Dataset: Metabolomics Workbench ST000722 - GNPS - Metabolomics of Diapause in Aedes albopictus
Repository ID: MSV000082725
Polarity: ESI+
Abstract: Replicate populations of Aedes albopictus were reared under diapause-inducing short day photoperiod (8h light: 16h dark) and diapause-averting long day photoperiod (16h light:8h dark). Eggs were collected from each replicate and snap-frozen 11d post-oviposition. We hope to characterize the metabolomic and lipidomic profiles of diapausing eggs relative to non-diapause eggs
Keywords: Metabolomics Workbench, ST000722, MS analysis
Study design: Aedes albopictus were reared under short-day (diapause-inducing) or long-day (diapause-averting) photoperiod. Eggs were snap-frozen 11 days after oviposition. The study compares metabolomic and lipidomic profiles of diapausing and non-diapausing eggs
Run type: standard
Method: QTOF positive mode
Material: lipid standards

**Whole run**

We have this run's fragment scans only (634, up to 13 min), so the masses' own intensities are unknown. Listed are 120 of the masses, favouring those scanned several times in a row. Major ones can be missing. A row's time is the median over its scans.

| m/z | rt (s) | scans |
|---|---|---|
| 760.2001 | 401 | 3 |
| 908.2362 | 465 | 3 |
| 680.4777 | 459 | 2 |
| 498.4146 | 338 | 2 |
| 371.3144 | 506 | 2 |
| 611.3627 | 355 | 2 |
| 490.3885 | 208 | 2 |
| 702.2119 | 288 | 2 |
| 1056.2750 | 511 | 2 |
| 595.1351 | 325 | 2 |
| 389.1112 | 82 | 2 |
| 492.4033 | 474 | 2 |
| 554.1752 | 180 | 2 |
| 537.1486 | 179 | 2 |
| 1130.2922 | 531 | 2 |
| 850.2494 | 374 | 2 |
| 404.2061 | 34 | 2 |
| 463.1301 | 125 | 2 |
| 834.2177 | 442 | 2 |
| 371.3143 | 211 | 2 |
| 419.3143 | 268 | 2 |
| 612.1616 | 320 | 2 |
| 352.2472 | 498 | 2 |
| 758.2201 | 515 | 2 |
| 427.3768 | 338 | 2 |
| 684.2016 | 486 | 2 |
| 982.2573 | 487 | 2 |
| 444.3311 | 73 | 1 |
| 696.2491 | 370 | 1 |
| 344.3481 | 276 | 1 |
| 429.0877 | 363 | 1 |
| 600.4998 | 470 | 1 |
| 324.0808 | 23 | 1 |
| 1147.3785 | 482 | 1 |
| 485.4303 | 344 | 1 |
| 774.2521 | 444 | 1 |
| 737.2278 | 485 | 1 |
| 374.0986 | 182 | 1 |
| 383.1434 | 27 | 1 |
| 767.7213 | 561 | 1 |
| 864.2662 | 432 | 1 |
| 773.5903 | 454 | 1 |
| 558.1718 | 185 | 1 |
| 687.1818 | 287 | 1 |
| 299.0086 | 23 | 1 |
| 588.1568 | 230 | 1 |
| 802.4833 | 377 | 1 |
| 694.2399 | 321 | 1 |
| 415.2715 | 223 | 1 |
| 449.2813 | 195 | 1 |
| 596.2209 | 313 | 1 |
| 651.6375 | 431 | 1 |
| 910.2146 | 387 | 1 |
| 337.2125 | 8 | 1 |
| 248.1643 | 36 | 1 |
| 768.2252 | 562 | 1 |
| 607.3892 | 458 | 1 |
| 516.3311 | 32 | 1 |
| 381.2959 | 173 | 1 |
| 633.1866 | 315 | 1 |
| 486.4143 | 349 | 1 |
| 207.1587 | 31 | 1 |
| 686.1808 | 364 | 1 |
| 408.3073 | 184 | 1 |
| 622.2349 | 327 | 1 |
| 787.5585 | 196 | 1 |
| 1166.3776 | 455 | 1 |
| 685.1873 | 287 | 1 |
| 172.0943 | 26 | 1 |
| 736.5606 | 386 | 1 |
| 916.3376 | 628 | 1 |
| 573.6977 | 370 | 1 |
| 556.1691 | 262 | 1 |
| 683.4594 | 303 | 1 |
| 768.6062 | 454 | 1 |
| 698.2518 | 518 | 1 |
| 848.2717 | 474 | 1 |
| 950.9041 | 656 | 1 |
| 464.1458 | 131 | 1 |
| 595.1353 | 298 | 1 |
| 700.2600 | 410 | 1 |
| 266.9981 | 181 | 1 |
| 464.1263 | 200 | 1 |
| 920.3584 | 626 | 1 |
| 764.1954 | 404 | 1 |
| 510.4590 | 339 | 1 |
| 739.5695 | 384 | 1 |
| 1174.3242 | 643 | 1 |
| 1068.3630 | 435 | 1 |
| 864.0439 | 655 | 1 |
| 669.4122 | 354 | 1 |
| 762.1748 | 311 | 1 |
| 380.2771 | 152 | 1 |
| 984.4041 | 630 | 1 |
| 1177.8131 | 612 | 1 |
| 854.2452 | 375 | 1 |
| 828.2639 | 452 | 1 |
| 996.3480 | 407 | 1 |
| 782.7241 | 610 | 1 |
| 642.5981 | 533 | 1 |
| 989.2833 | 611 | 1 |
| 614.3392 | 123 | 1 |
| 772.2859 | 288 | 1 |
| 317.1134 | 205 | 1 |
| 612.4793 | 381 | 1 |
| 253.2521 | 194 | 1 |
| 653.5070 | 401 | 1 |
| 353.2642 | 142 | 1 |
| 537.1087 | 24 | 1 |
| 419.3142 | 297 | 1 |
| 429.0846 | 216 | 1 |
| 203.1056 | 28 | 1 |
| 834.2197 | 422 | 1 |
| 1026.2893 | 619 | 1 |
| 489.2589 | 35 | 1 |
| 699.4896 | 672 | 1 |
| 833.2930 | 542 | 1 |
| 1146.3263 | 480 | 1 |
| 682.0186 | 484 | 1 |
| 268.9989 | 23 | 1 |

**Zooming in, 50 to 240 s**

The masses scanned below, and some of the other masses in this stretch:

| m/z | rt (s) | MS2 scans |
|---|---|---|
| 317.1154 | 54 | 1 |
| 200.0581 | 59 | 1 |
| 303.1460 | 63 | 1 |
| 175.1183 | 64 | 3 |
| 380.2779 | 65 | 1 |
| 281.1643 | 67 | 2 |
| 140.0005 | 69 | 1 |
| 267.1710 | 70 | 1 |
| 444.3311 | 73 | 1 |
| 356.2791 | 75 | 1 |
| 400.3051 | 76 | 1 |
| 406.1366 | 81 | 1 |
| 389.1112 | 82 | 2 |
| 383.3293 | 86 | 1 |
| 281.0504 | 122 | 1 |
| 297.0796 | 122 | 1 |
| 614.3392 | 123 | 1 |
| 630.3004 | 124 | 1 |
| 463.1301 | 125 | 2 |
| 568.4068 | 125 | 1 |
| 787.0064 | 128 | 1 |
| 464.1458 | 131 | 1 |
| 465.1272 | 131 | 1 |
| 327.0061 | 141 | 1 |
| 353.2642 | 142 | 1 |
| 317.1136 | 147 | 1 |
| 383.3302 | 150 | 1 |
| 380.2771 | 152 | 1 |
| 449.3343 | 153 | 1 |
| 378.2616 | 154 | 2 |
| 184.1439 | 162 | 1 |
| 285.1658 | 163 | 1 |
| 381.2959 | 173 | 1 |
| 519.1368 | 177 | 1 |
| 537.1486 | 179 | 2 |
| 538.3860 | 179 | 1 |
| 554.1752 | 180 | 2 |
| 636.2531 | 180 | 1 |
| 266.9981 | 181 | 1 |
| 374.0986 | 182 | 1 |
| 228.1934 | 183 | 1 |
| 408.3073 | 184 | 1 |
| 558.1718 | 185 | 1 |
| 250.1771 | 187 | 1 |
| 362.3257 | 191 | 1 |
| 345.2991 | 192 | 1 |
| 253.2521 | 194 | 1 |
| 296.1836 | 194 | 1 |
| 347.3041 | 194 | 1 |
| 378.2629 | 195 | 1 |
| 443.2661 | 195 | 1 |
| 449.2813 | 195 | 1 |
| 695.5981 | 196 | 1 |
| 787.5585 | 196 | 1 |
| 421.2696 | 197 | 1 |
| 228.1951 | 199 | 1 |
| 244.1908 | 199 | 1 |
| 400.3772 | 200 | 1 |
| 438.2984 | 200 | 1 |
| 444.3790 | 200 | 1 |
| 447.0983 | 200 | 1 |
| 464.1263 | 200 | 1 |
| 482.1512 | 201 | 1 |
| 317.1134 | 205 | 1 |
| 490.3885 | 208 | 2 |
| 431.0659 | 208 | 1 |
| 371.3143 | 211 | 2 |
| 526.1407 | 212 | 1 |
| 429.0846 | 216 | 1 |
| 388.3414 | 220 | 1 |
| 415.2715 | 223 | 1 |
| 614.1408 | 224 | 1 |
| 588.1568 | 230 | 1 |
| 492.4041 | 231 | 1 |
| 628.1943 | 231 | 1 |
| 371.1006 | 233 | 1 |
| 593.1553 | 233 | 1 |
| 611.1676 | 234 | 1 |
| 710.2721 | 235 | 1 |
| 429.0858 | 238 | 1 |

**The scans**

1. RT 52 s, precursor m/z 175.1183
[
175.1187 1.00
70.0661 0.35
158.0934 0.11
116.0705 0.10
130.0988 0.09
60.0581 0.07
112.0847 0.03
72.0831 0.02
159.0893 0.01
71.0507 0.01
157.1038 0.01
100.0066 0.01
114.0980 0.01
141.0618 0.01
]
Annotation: [M+H]+ of Arginine (C6H14N4O2); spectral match. C(N)(CCCNC(=N)N)C(=O)O Stereochemistry is not determined. Class: Organic acids and derivatives > Carboxylic acids and derivatives.
Annotated peaks:
70.0661 C4H8N+ (C2H7N3O2 lost)
116.0705 C5H10NO2+ (piece *CCCC(N)C(=O)O)
175.1187 C6H15N4O2+ (precursor)

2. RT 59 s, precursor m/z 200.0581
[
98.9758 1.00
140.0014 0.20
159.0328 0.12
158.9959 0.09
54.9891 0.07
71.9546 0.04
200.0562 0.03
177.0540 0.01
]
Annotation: Reads as calcium adduct ion (CaC7H14NO3+).

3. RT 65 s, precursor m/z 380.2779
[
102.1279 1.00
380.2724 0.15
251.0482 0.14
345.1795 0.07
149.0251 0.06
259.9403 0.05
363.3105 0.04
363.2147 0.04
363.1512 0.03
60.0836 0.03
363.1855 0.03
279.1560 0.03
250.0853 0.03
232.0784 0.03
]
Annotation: Ranked ion formulas (unconfirmed): C22H38NO4+ 0.12. Small ions: 102.1279 C6H16N+.

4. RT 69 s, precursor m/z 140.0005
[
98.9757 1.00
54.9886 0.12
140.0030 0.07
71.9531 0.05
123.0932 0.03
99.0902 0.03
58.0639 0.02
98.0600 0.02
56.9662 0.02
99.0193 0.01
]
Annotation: Reads as inorganic or metal-containing ion.

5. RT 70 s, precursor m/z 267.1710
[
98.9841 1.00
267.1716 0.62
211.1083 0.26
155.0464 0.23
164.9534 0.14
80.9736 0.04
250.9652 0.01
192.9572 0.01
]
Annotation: [M+H]+ of C12H27O4P: Tributyl phosphate, CCCCOP(=O)(OCCCC)OCCCC.
Annotated peaks:
80.9736 H2O3P+ (C12H26O lost)
98.9841 H4O4P+ (C12H24 lost)
155.0464 C4H12O4P+ (C8H16 lost)
211.1083 C8H20O4P+ (piece *OP(=O)(OCCCC)OCCCC)
267.1716 C12H28O4P+ (precursor)
Ranked candidates for C12H27O4P [M+H]+:
Tributyl phosphate, CCCCOP(=O)(OCCCC)OCCCC 92%
something else 8%

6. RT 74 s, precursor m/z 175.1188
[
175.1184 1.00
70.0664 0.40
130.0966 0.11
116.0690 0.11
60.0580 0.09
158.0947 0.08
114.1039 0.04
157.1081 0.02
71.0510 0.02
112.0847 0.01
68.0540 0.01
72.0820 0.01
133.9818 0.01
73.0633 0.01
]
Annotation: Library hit: Arginine; C6H14N4O2; [M+H]+; N=C(N)NCCCC(N)C(=O)O.
Annotated peaks:
130.0966 C5H12N3O+ (CH3NO lost)
157.1081 C6H13N4O+ (H2O lost)
175.1184 C6H15N4O2+ (precursor)

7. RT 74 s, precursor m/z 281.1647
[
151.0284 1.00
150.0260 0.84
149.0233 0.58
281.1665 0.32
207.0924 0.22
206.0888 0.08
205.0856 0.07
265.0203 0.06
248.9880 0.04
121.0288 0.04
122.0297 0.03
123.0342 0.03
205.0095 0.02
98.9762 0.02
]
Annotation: Tentative composition C16H23O4+. What was isolated is the M+2 isotope of that ion.

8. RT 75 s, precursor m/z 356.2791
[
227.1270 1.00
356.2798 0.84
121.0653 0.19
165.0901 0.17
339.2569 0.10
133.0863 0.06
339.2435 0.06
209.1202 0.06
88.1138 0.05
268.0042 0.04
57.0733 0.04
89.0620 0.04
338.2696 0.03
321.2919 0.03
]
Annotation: [M+NH4]+ of C20H34O4; best candidate, uncertain: CC(C)(C)CC(C)(C)c1ccc(OCCOCCOCCO)cc1. A better scan would help confirm this.
Annotated peaks:
121.0653 C8H9O+
165.0901 C10H13O2+
227.1270 C12H19O4+ (C8H19N lost)
356.2798 C20H38NO4+ (precursor)
Ranked candidates for C20H34O4 [M+NH4]+:
CC(C)(C)CC(C)(C)c1ccc(OCCOCCOCCO)cc1 69%
something else 31%

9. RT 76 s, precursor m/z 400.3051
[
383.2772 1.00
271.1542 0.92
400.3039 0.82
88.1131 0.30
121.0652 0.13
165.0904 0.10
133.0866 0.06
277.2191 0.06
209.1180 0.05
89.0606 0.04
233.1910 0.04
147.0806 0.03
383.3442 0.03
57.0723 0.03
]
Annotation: Ion formula C22H42NO5+; adduct and structure open. Class: Benzene and substituted derivatives.
Annotated peaks:
121.0652 C8H9O+
165.0904 C10H13O2+
209.1180 C12H17O3+
271.1542 C14H23O5+ (C8H19N lost)
383.2772 C22H39O5+ (NH3 lost)
400.3039 C22H42NO5+ (precursor)

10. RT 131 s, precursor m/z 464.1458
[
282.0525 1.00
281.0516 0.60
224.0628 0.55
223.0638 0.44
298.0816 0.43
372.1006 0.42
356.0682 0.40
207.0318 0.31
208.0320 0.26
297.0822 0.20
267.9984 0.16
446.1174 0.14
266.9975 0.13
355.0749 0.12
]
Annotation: Reads as siloxane background ion.

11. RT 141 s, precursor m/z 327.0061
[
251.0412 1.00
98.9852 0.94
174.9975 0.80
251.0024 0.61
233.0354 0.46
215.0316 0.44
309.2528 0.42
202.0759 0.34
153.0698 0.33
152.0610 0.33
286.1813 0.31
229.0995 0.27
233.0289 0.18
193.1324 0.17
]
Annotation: Tentative composition C9H19Cl3O4P+.

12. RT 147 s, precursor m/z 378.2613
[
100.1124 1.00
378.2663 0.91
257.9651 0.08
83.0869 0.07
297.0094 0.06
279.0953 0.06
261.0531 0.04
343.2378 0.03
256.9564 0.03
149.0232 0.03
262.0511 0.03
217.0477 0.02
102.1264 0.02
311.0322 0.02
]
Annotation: Ranked ion formulas (unconfirmed): C22H36NO4+ 0.13. Small ions: 100.1124 C6H14N+.

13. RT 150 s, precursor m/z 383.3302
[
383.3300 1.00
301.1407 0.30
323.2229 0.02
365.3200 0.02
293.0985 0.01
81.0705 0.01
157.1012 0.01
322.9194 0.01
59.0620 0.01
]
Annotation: Tentative composition C27H43O+. The call may need more than this one scan.

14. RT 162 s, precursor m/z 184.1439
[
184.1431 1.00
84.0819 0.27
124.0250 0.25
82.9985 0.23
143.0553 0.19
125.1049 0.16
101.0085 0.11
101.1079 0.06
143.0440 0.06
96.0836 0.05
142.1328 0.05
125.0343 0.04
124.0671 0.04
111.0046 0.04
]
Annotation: Tentative composition C9H18N3O+. The call may need more than this one scan.

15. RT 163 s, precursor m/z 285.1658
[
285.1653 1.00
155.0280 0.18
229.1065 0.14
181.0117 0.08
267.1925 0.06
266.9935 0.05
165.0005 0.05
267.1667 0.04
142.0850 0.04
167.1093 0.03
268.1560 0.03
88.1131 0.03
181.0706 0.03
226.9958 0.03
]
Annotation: Small ions: 88.1131 C5H14N+.

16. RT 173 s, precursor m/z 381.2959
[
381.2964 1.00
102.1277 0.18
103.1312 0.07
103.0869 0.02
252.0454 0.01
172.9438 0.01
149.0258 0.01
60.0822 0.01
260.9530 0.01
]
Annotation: Tentative composition C23H41O4+. May be an in-source fragment.

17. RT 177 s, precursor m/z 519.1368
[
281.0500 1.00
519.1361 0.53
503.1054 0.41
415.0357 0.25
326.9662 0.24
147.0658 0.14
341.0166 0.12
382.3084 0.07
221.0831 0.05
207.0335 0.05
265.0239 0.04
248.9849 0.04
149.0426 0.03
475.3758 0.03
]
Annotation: Reads as siloxane background ion. A better scan would help confirm this.

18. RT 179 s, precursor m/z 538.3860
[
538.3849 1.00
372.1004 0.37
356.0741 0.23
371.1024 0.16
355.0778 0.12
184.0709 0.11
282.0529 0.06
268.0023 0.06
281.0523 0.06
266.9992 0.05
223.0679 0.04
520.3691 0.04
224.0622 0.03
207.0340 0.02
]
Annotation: Ion formula C27H57NO7P+; adduct and structure open.

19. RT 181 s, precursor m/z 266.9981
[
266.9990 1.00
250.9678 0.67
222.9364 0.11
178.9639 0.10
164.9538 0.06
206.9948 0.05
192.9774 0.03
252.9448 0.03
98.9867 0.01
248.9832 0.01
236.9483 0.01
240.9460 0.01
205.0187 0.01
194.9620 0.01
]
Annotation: Reads as inorganic or metal-containing ion.

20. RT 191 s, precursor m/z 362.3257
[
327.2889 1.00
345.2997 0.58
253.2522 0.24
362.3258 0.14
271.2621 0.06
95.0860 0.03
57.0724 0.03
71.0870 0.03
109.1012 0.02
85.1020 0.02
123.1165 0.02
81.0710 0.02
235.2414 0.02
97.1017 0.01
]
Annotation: Probably MG 17:0, C20H40O4, as [M+NH4]+.
Annotated peaks:
253.2522 C17H33O+
271.2621 C17H35O2+ (C3H9NO2 lost)
327.2889 C20H39O3+ (H2O + NH3 lost)
345.2997 C20H41O4+ (NH3 lost)
362.3258 C20H44NO4+ (precursor)

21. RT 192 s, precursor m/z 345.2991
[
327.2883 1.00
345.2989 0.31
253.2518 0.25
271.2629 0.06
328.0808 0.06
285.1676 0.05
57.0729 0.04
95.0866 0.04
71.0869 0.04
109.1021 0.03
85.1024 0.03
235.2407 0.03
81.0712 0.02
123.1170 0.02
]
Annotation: Elutes with scan 20, and the two masses fit one molecule, C20H40O4, as [M+NH4]+ there and [M+H]+ here. That would make the ion C20H41O4+.
Annotated peaks:
253.2518 C17H33O+ (C3H8O3 lost)
271.2629 C17H35O2+ (C3H6O2 lost)
327.2883 C20H39O3+ (H2O lost)
345.2989 C20H41O4+ (precursor)

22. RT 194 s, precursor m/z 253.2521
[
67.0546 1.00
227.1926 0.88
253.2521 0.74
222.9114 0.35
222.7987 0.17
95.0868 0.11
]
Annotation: Tentative composition C17H33O+. May be an in-source fragment.

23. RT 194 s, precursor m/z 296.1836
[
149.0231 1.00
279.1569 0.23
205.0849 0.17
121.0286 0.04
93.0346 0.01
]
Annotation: Likely Dibutyl phthalate, CCCCOC(=O)c1ccccc1C(=O)OCCCC or a close isomer (C16H22O4, [M+NH4]+). Class: Benzene and substituted derivatives.
Annotated peaks:
121.0286 C7H5O2+ (C9H21NO2 lost)
149.0231 C8H5O3+
279.1569 C16H23O4+ (NH3 lost)
Ranked candidates for C16H22O4 [M+NH4]+:
Dibutyl phthalate, CCCCOC(=O)c1ccccc1C(=O)OCCCC 45%
Diisobutyl phthalate, CC(C)COC(=O)c1ccccc1C(=O)OCC(C)C 3%
something else 52%

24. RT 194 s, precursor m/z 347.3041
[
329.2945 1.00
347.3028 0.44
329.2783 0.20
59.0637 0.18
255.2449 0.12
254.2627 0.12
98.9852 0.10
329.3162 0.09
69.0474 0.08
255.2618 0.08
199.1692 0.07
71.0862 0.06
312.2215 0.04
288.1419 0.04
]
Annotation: Tentative composition C22H39N2O+.
Annotated peaks:
71.0862 C5H11+
329.2945 C22H37N2+ (H2O lost)
347.3028 C22H39N2O+ (precursor)

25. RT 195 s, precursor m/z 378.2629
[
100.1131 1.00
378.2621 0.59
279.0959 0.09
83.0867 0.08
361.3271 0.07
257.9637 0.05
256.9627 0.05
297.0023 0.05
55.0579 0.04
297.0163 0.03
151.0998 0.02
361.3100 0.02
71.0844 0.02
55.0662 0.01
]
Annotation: Tentative composition C22H36NO4+. A better scan would help confirm this.

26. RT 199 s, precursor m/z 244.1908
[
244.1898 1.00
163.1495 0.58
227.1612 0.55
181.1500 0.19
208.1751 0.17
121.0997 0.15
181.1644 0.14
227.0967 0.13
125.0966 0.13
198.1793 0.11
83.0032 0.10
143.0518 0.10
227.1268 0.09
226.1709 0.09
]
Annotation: Ion formula C13H26NO3+; adduct and structure open.

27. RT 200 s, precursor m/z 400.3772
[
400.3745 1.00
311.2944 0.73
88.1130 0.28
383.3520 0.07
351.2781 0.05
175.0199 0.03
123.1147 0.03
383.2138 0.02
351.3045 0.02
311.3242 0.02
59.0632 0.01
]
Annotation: Tentative composition C24H50NO3+.
Annotated peaks:
88.1130 C5H14N+
311.2944 C20H39O2+ (C4H11NO lost)
383.3520 C24H47O3+ (NH3 lost)
400.3745 C24H50NO3+ (precursor)
Ranked candidates for C24H50NO3 [M]+:
2-hydroxyethyl-dimethyl-(2-octadecanoyloxyethyl)azanium, CCCCCCCCCCCCCCCCCC(=O)OCC[N+](C)(C)CCO 14%
something else 86%

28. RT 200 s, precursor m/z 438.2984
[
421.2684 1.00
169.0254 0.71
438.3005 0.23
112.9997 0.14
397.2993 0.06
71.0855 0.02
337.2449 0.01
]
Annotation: Ranked ion formulas (unconfirmed): C21H45NO6P+ 0.36; C26H41NNaO3+ 0.09.

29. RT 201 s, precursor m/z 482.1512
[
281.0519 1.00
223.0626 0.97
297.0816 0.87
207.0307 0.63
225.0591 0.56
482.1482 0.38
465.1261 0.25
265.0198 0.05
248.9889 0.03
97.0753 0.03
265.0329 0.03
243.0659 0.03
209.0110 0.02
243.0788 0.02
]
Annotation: Reads as siloxane background ion.

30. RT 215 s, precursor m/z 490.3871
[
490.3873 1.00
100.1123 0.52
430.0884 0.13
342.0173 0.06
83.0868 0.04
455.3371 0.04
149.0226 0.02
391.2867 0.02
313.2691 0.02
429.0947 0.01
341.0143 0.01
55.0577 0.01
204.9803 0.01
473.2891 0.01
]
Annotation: Tentative composition C30H52NO4+. A better scan would help confirm this.
Annotated peaks:
100.1123 C6H14N+
490.3873 C30H52NO4+ (precursor)

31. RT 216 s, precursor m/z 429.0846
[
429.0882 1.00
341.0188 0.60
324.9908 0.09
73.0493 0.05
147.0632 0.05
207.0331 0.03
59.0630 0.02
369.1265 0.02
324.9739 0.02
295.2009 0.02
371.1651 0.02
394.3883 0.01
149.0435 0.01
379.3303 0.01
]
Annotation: Reads as siloxane background ion.

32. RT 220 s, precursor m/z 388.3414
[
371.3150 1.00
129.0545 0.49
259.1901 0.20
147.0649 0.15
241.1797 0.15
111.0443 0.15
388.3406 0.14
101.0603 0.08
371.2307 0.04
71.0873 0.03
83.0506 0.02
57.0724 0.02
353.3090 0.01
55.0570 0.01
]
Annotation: Ion formula C22H46NO4+; adduct and structure open.
Annotated peaks:
101.0603 C5H9O2+
111.0443 C6H7O2+
129.0545 C6H9O3+
147.0649 C6H11O4+
259.1901 C14H27O4+ (C8H19N lost)
371.3150 C22H43O4+ (NH3 lost)
388.3406 C22H46NO4+ (precursor)

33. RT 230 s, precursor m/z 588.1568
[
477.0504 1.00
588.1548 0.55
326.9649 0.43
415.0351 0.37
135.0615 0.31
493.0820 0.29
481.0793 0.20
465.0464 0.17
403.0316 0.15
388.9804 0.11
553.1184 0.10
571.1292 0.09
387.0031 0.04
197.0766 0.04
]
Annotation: Mass differences fit H2O + NH3 to 553.1184.

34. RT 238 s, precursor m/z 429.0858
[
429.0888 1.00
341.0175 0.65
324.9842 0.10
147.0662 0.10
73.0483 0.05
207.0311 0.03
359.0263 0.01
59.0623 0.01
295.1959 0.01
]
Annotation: Reads as siloxane background ion.

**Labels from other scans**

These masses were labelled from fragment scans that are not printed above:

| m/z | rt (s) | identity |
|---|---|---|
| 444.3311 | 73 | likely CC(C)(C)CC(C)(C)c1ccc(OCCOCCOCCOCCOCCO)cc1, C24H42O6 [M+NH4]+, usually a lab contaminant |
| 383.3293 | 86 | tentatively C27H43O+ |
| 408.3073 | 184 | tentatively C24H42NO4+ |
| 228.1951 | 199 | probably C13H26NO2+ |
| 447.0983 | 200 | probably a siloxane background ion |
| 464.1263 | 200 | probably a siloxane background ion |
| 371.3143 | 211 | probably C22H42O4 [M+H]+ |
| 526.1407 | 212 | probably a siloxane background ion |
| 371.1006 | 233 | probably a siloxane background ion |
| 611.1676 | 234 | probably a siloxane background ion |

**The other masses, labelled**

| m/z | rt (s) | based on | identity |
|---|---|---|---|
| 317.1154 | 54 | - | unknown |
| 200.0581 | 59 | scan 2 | probably a calcium adduct ion |
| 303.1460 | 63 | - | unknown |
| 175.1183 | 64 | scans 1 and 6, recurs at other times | putatively Arginine, C6H14N4O2 [M+H]+ (perhaps background, or a peak's tail) |
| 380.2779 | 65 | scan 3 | unknown |
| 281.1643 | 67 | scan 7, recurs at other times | perhaps an isotope peak of C16H23O4+ (perhaps background, or a peak's tail) |
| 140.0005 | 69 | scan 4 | probably an inorganic or metal-containing ion |
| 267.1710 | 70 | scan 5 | Tributyl phosphate, C12H27O4P [M+H]+, usually a lab contaminant |
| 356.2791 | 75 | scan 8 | tentatively CC(C)(C)CC(C)(C)c1ccc(OCCOCCOCCO)cc1, C20H34O4 [M+NH4]+, usually a lab contaminant |
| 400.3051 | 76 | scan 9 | C22H42NO5+ |
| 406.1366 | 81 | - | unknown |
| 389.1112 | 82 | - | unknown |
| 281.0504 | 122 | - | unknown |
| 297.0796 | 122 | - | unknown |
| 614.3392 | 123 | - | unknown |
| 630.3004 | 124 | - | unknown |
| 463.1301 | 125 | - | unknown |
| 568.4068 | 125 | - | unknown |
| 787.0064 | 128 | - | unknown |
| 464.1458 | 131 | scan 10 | probably a siloxane background ion |
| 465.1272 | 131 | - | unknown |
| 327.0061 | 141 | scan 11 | tentatively C9H19Cl3O4P+ |
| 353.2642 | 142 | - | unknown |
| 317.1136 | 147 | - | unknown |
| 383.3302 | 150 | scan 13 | tentatively C27H43O+ |
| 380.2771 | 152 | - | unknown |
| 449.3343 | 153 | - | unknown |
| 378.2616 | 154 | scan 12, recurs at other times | unknown (perhaps background, or a peak's tail) |
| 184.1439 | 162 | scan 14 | tentatively C9H18N3O+ |
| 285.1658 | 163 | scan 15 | unknown |
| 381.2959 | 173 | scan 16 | tentatively C23H41O4+ |
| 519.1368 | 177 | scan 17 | probably a siloxane background ion |
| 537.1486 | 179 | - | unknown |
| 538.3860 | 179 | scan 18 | probably C27H57NO7P+ |
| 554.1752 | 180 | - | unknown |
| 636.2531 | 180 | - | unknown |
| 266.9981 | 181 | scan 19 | probably an inorganic or metal-containing ion |
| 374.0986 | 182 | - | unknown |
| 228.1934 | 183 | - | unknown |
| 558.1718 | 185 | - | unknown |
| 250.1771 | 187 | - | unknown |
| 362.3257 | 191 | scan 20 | likely MG 17:0, C20H40O4 [M+NH4]+ |
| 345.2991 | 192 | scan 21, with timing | probably [M+H]+ of the molecule that gives 362.3257 (likely MG 17:0) |
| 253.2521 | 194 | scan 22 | tentatively C17H33O+ |
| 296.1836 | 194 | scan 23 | likely Dibutyl phthalate or an isomer, C16H22O4 [M+NH4]+, usually a lab contaminant |
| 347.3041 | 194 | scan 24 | tentatively C22H39N2O+ |
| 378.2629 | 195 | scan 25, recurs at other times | tentatively C22H36NO4+ (perhaps background, or a peak's tail) |
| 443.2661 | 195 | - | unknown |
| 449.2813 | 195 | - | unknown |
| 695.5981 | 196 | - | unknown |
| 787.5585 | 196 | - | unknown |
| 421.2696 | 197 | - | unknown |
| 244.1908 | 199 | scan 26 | probably C13H26NO3+ |
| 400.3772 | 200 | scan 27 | tentatively C24H50NO3+ |
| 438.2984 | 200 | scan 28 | unknown |
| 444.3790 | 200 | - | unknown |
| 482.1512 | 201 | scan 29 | probably a siloxane background ion |
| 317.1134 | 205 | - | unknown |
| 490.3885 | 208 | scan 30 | tentatively C30H52NO4+ |
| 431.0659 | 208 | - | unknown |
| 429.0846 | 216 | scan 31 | probably a siloxane background ion |
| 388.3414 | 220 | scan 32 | C22H46NO4+ |
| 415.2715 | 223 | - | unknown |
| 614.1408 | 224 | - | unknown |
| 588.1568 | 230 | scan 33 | unknown |
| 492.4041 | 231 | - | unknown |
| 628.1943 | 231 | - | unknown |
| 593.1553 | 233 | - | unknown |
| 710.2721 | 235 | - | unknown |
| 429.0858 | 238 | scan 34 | probably a siloxane background ion |

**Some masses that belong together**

- At 191 s, 2 masses probably come from one molecule, likely MG 17:0 (C20H40O4): 362.3257 [M+NH4]+ and 345.2991 [M+H]+.